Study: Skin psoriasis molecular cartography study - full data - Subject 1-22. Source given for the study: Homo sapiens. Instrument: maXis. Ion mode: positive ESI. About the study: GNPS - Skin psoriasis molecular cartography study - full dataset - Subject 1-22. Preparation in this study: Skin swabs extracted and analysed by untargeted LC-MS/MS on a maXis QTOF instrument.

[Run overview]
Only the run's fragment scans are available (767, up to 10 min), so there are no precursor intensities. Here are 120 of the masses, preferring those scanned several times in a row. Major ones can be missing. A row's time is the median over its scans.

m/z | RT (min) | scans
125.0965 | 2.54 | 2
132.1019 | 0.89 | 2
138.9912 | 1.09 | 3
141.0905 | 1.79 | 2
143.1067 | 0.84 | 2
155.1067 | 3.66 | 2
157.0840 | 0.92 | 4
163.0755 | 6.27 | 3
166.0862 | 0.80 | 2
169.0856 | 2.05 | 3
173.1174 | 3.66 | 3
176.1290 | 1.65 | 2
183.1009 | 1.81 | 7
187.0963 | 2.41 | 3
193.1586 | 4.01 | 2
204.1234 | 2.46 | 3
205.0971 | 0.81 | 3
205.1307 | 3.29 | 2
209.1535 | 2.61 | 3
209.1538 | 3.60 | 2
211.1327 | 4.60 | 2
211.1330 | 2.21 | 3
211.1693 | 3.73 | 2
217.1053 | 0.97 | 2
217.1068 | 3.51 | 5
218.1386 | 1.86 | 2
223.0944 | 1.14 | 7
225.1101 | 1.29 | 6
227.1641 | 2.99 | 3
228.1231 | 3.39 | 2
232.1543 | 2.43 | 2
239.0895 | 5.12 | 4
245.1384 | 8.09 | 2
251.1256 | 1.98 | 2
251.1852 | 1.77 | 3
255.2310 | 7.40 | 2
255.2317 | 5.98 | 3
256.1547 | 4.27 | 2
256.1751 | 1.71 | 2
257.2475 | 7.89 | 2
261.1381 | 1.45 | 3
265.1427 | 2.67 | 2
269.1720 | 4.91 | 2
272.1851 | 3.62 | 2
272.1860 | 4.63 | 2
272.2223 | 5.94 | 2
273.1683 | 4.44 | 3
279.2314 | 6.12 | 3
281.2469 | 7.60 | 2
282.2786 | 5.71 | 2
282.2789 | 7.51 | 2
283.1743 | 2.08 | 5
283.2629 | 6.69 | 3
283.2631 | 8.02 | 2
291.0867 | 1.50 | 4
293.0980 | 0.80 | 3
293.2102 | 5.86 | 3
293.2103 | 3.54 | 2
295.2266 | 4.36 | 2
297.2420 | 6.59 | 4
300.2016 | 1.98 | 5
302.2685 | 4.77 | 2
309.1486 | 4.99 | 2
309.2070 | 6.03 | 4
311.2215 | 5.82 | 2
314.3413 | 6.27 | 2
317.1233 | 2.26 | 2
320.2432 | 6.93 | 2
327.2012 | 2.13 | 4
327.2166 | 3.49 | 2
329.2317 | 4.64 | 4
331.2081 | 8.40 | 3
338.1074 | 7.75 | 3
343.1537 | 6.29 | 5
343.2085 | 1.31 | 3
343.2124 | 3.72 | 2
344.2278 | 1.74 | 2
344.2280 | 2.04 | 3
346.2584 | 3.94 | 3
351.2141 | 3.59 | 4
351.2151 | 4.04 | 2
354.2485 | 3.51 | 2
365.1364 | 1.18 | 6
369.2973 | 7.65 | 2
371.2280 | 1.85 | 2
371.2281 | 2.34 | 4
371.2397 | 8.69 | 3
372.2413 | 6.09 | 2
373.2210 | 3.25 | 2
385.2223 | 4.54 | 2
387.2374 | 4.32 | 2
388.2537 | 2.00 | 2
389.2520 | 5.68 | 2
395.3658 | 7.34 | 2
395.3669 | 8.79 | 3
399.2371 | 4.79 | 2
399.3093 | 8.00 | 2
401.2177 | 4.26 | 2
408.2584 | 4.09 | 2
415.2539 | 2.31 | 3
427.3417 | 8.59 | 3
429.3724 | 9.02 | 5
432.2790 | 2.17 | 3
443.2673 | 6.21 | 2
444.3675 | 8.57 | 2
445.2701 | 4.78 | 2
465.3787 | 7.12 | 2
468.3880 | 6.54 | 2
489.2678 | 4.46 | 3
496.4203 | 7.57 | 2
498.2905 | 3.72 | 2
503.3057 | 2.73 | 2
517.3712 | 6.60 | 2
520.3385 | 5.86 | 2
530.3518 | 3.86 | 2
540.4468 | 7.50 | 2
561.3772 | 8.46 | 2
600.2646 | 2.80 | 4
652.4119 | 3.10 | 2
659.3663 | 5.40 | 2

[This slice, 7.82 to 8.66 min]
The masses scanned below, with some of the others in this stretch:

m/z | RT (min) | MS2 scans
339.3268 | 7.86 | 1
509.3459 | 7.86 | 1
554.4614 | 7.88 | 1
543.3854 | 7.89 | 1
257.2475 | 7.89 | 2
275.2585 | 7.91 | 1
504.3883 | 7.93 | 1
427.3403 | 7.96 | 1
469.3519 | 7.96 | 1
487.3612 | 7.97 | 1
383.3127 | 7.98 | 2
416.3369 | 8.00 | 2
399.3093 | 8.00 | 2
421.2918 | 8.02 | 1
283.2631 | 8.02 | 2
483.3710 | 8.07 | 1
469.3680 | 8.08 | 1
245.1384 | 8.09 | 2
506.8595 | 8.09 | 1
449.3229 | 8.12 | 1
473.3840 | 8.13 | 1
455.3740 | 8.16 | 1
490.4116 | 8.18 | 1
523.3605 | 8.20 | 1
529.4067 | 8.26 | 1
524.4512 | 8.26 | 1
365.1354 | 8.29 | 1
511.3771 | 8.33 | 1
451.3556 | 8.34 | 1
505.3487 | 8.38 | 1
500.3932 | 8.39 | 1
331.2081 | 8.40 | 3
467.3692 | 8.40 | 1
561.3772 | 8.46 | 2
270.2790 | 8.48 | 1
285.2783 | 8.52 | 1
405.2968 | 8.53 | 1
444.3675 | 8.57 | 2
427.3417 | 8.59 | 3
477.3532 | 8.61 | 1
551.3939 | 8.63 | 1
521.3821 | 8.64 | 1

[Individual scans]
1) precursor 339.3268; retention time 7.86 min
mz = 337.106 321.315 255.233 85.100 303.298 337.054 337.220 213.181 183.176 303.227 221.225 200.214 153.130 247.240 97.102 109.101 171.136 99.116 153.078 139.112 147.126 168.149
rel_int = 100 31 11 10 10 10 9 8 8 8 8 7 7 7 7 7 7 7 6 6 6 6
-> Best ion formula, uncertain: C22H43O2+. A better scan would help confirm this.

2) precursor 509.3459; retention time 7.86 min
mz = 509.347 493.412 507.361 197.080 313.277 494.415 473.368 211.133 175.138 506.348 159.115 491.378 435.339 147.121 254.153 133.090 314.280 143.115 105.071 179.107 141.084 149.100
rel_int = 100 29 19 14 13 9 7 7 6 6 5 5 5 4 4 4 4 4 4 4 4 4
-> Best ion formula, uncertain: C27H50NaO7+. This ion alone may not settle the call.

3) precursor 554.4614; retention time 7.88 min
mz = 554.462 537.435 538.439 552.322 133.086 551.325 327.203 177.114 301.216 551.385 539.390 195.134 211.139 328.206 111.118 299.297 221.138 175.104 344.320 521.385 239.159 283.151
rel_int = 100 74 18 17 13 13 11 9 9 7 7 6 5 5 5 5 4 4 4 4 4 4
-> Tentatively CCCCCCCCCCCCCCCOCCOCCOCCOCCOCCOCCOCCO or a related isomer (C29H60O8, [M+NH4]+). Estimated probability 0.60. Likely class: Organooxygen compounds. A better scan would help confirm this.
Peak formulas, by exact mass: 111.118: C8H15+; 301.216: C20H29O2+; 327.203: C14H31O8+; 537.435: C29H61O8+ loss of NH3; 554.462: precursor

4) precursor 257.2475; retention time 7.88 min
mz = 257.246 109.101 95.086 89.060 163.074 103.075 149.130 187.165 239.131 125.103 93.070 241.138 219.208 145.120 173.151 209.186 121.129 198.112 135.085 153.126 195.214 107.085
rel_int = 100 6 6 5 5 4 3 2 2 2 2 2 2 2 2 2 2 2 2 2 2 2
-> Ranked ion formulas (unconfirmed): C16H33O2+, score 0.75. Top candidate: [M+H]+ of C16H32O2. If C16H33O2+: assigned ions: 109.101 C8H13+, 107.085 C8H11+, 103.075 C5H11O2+, 95.086 C7H11+, 93.070 C7H9+.

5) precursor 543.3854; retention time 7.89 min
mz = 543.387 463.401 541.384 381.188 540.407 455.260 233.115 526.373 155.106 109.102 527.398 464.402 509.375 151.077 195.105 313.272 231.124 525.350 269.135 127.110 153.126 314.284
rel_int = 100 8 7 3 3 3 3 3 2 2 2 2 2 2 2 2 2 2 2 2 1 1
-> Best ion formula, uncertain: C28H56NaO8+. This ion alone may not settle the call.

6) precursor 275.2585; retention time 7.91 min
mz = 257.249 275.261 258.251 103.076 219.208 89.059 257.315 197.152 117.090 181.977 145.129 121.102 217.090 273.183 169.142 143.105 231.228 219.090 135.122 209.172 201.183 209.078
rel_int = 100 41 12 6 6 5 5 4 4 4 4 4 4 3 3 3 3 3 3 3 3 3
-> Likely formula C16H34O3 ([M+H]+, ion C16H35O3+). A better scan would help confirm this. Estimated probability 0.79.
Peak formulas, by exact mass: 103.076: C5H11O2+ loss of C11H24O; 117.090: C6H13O2+ loss of C10H22O; 257.249: C16H33O2+ loss of H2O; 275.261: precursor

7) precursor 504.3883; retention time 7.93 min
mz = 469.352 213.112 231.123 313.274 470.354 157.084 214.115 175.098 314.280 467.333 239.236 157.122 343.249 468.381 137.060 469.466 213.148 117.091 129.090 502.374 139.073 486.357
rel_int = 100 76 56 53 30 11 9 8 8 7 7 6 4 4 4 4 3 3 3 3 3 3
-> Likely formula C27H50O7 ([M+NH4]+, ion C27H54NO7+). Estimated probability 0.93.
Peak formulas, by exact mass: 157.122: C9H17O2+; 213.112: C11H17O4+; 231.123: C11H19O5+; 313.274: C19H37O3+ loss of C8H17NO4; 343.249: C19H35O5+ loss of C8H19NO2; 469.352: C27H49O6+ loss of H2O + NH3

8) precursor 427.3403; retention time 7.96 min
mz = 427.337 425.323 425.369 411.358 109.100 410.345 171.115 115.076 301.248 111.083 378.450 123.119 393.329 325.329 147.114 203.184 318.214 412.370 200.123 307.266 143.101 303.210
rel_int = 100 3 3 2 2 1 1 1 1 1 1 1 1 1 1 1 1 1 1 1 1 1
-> Best ion formula, uncertain: C23H48NaO5+. This ion alone may not settle the call.

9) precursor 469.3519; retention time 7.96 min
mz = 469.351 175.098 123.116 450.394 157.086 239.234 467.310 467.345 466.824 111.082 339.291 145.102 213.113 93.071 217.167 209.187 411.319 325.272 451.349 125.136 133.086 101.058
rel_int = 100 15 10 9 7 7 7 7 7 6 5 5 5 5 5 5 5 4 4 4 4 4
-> By mass alone: 157.086 C8H13O3+, 123.116 C9H15+, 93.071 C7H9+.

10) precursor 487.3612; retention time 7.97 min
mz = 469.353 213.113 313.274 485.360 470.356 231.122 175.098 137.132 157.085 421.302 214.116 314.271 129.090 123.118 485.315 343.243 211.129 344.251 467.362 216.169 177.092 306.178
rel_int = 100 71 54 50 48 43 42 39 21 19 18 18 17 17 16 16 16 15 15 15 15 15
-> Elutes with scan 7, and the two masses fit one molecule, C27H50O7, as [M+NH4]+ there and [M+H]+ here. Going by this scan only: Precursor loses H2O to 469.353. By mass alone: 137.132 C10H17+, 123.118 C9H15+.

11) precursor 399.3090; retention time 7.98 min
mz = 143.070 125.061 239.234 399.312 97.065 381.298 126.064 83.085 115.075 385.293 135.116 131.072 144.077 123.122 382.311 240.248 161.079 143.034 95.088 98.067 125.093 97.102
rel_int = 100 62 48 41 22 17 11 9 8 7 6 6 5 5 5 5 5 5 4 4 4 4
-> Best ion formula, uncertain: C23H43O5+. A better scan would help confirm this.

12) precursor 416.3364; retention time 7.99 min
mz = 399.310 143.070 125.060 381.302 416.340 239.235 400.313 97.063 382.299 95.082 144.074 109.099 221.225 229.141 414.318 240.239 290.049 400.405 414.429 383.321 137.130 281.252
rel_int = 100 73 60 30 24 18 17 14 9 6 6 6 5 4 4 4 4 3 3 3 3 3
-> Best ion formula, uncertain: C23H46NO5+. A better scan would help confirm this. Estimated probability 0.81.
Peak formulas, by exact mass: 125.060: C7H9O2+; 143.070: C7H11O3+; 381.302: C23H41O4+ loss of H2O + NH3; 399.310: C23H43O5+ loss of NH3; 416.340: precursor

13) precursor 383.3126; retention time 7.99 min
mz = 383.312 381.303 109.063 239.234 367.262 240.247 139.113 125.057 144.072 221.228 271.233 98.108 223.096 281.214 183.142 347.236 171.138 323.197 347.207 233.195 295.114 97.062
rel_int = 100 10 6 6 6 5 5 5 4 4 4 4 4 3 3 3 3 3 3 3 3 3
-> Best ion formula, uncertain: C21H44NaO4+. This ion alone may not settle the call.

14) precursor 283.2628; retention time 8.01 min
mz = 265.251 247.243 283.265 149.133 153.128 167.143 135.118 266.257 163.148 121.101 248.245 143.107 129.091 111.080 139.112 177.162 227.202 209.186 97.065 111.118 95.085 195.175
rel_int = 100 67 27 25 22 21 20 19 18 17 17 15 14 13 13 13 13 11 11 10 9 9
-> The ion is C18H35O2+. Estimated probability 1.00.
Peak formulas, by exact mass: 95.085: C7H11+ loss of C11H24O2; 97.065: C6H9O+ loss of C12H26O; 111.080: C7H11O+ loss of C11H24O; 111.118: C8H15+ loss of C10H20O2; 121.101: C9H13+; 129.091: C7H13O2+ loss of C11H22; 139.112: C9H15O+ loss of C9H20O; 143.107: C8H15O2+ loss of C10H20; 149.133: C11H17+; 153.128: C10H17O+ loss of C8H18O; 167.143: C11H19O+ loss of C7H16O; 195.175: C13H23O+ loss of C5H12O; 247.243: C18H31+ loss of 2 H2O; 283.265: precursor

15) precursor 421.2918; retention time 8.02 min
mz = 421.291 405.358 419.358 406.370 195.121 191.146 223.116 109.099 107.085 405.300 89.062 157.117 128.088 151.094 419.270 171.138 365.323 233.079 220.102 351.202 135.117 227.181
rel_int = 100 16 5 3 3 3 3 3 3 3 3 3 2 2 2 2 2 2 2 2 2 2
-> The ion is C23H42NaO5+. This ion alone may not settle the call.

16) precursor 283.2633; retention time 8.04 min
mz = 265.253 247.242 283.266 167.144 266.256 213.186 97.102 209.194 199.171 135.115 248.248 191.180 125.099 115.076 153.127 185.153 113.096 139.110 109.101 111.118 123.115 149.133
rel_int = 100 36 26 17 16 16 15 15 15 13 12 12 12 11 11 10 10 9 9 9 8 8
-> The ion is C18H35O2+. Estimated probability 1.00.
Peak formulas, by exact mass: 97.102: C7H13+ loss of C11H22O2; 109.101: C8H13+ loss of C10H22O2; 111.118: C8H15+ loss of C10H20O2; 113.096: C7H13O+ loss of C11H22O; 115.076: C6H11O2+ loss of C12H24; 149.133: C11H17+; 153.127: C10H17O+ loss of C8H18O; 167.144: C11H19O+ loss of C7H16O; 185.153: C11H21O2+ loss of C7H14; 247.242: C18H31+ loss of 2 H2O; 265.253: C18H33O+ loss of H2O; 283.266: precursor

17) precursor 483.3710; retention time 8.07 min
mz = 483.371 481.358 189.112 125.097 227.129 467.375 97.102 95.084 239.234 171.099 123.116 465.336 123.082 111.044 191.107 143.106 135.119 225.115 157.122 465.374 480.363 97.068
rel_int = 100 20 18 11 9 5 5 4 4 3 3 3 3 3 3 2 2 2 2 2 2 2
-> By mass alone: 111.044 C6H7O2+, 97.102 C7H13+.

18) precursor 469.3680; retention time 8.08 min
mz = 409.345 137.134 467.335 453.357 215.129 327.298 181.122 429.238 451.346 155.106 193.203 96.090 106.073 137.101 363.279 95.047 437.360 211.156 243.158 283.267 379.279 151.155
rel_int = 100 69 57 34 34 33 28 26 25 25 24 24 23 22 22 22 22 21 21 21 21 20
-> Best ion formula, uncertain: C31H49O3+. A better scan would help confirm this. Much of the strong signal is not assigned to this ion.

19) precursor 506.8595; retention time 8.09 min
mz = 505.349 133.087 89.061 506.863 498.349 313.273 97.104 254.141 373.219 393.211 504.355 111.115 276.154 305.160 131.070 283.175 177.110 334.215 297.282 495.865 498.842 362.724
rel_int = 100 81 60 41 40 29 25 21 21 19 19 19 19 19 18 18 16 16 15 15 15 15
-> By mass alone: 131.070 C6H11O3+.

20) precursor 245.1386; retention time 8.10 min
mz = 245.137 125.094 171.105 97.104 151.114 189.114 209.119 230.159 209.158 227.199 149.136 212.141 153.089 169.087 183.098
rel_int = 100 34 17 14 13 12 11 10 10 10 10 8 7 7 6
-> Precursor loses 2 H2O to 209.119. By mass alone: 169.087 C9H13O3+.

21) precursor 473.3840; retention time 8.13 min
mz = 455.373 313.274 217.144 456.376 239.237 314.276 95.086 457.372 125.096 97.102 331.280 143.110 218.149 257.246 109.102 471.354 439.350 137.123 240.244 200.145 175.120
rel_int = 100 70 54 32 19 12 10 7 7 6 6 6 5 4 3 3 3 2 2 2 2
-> Best ion formula, uncertain: C27H53O6+.
Peak formulas, by exact mass: 95.086: C7H11+; 125.096: C8H13O+; 217.144: C11H21O4+; 239.237: C16H31O+; 313.274: C19H37O3+ loss of C8H16O3; 455.373: C27H51O5+ loss of H2O

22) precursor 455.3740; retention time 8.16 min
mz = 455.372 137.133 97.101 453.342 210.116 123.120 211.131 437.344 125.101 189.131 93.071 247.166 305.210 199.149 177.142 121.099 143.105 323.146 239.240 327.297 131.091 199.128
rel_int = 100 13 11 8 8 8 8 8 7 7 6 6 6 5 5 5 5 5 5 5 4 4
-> Best ion formula, uncertain: C27H51O5+. This ion alone may not settle the call.

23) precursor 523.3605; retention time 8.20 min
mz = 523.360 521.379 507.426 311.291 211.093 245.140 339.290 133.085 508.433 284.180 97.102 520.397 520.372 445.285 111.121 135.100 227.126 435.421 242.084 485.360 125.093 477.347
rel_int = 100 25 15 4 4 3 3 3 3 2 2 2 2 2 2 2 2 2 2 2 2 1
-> The ion is C28H52NaO7+. A better scan would help confirm this.

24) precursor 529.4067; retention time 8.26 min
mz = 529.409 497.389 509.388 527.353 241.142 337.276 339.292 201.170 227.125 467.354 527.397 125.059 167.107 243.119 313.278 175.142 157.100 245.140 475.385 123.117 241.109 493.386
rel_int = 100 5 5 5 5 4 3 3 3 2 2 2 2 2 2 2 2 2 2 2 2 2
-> Best ion formula, uncertain: C28H58NaO7+. This ion alone may not settle the call.

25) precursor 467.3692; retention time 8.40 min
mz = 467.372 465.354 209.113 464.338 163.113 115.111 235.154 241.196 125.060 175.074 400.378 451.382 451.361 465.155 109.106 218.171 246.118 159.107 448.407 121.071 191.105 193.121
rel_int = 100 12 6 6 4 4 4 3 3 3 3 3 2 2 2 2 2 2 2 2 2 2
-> Best ion formula, uncertain: C26H52NaO5+. This ion alone may not settle the call.

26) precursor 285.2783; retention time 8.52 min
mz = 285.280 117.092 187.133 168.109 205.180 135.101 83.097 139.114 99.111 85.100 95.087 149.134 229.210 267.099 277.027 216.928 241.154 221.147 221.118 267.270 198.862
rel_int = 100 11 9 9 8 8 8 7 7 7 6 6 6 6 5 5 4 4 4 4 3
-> Best ion formula, uncertain: C18H37O2+.

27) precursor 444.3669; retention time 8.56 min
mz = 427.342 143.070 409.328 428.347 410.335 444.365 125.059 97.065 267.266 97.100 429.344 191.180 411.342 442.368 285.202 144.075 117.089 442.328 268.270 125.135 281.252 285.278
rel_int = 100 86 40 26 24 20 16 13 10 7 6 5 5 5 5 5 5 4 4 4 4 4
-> Best ion formula, uncertain: C25H50NO5+. A better scan would help confirm this. Estimated probability 0.69.
Peak formulas, by exact mass: 97.065: C6H9O+; 97.100: C7H13+; 125.059: C7H9O2+; 143.070: C7H11O3+; 191.180: C14H23+; 427.342: C25H47O5+ loss of NH3; 444.365: precursor

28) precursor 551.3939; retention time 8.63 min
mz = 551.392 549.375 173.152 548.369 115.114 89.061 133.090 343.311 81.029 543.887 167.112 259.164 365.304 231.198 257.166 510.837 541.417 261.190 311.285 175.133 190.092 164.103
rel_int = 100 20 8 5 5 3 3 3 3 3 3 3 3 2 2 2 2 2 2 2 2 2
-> Best ion formula, uncertain: C32H55O7+. A better scan would help confirm this.

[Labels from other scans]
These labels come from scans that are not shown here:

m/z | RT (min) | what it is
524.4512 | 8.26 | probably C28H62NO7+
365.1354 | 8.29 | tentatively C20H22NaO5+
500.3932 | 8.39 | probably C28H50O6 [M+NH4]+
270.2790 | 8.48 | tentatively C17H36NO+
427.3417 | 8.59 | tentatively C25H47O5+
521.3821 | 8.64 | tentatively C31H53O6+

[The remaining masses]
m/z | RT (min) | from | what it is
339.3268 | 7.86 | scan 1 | tentatively C22H43O2+
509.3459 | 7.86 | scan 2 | tentatively C27H50NaO7+
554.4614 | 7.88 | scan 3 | tentatively CCCCCCCCCCCCCCCOCCOCCOCCOCCOCCOCCOCCO or an isomer, C29H60O8 [M+NH4]+, usually a lab contaminant
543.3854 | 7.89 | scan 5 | tentatively C28H56NaO8+
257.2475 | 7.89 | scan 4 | not assigned
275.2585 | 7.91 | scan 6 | probably C16H34O3 [M+H]+
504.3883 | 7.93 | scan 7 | probably C27H50O7 [M+NH4]+
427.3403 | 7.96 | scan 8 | tentatively C23H48NaO5+
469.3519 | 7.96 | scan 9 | not assigned
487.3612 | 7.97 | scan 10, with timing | probably [M+H]+ of the molecule that gives 504.3883 (C27H50O7)
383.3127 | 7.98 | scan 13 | tentatively C21H44NaO4+
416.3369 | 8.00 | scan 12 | tentatively C23H46NO5+
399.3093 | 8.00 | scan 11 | tentatively C23H43O5+
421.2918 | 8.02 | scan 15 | probably C23H42NaO5+
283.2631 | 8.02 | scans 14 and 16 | C18H35O2+
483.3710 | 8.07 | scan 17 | not assigned
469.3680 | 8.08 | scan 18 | tentatively C31H49O3+ (the spectrum may be mixed)
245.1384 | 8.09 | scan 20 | not assigned
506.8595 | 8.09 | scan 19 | not assigned
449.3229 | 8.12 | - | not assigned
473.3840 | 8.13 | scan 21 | tentatively C27H53O6+
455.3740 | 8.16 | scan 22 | tentatively C27H51O5+
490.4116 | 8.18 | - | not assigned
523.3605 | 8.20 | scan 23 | probably C28H52NaO7+
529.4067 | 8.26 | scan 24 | tentatively C28H58NaO7+
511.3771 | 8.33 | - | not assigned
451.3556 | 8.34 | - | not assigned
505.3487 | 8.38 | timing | probably [M+Na]+ of the molecule that gives 500.3932 (C28H50O6)
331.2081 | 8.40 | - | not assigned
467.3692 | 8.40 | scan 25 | tentatively C26H52NaO5+
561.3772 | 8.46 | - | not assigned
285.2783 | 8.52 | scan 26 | tentatively C18H37O2+
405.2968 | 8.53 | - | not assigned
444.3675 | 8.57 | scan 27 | tentatively C25H50NO5+
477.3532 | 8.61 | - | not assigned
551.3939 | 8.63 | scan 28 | tentatively C32H55O7+

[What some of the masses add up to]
- At 7.93 min, 2 masses probably come from one molecule, C27H50O7: 504.3883 [M+NH4]+ and 487.3612 [M+H]+.
- At 8.39 min, 2 masses probably come from one molecule, C28H50O6: 500.3932 [M+NH4]+ and 505.3487 [M+Na]+.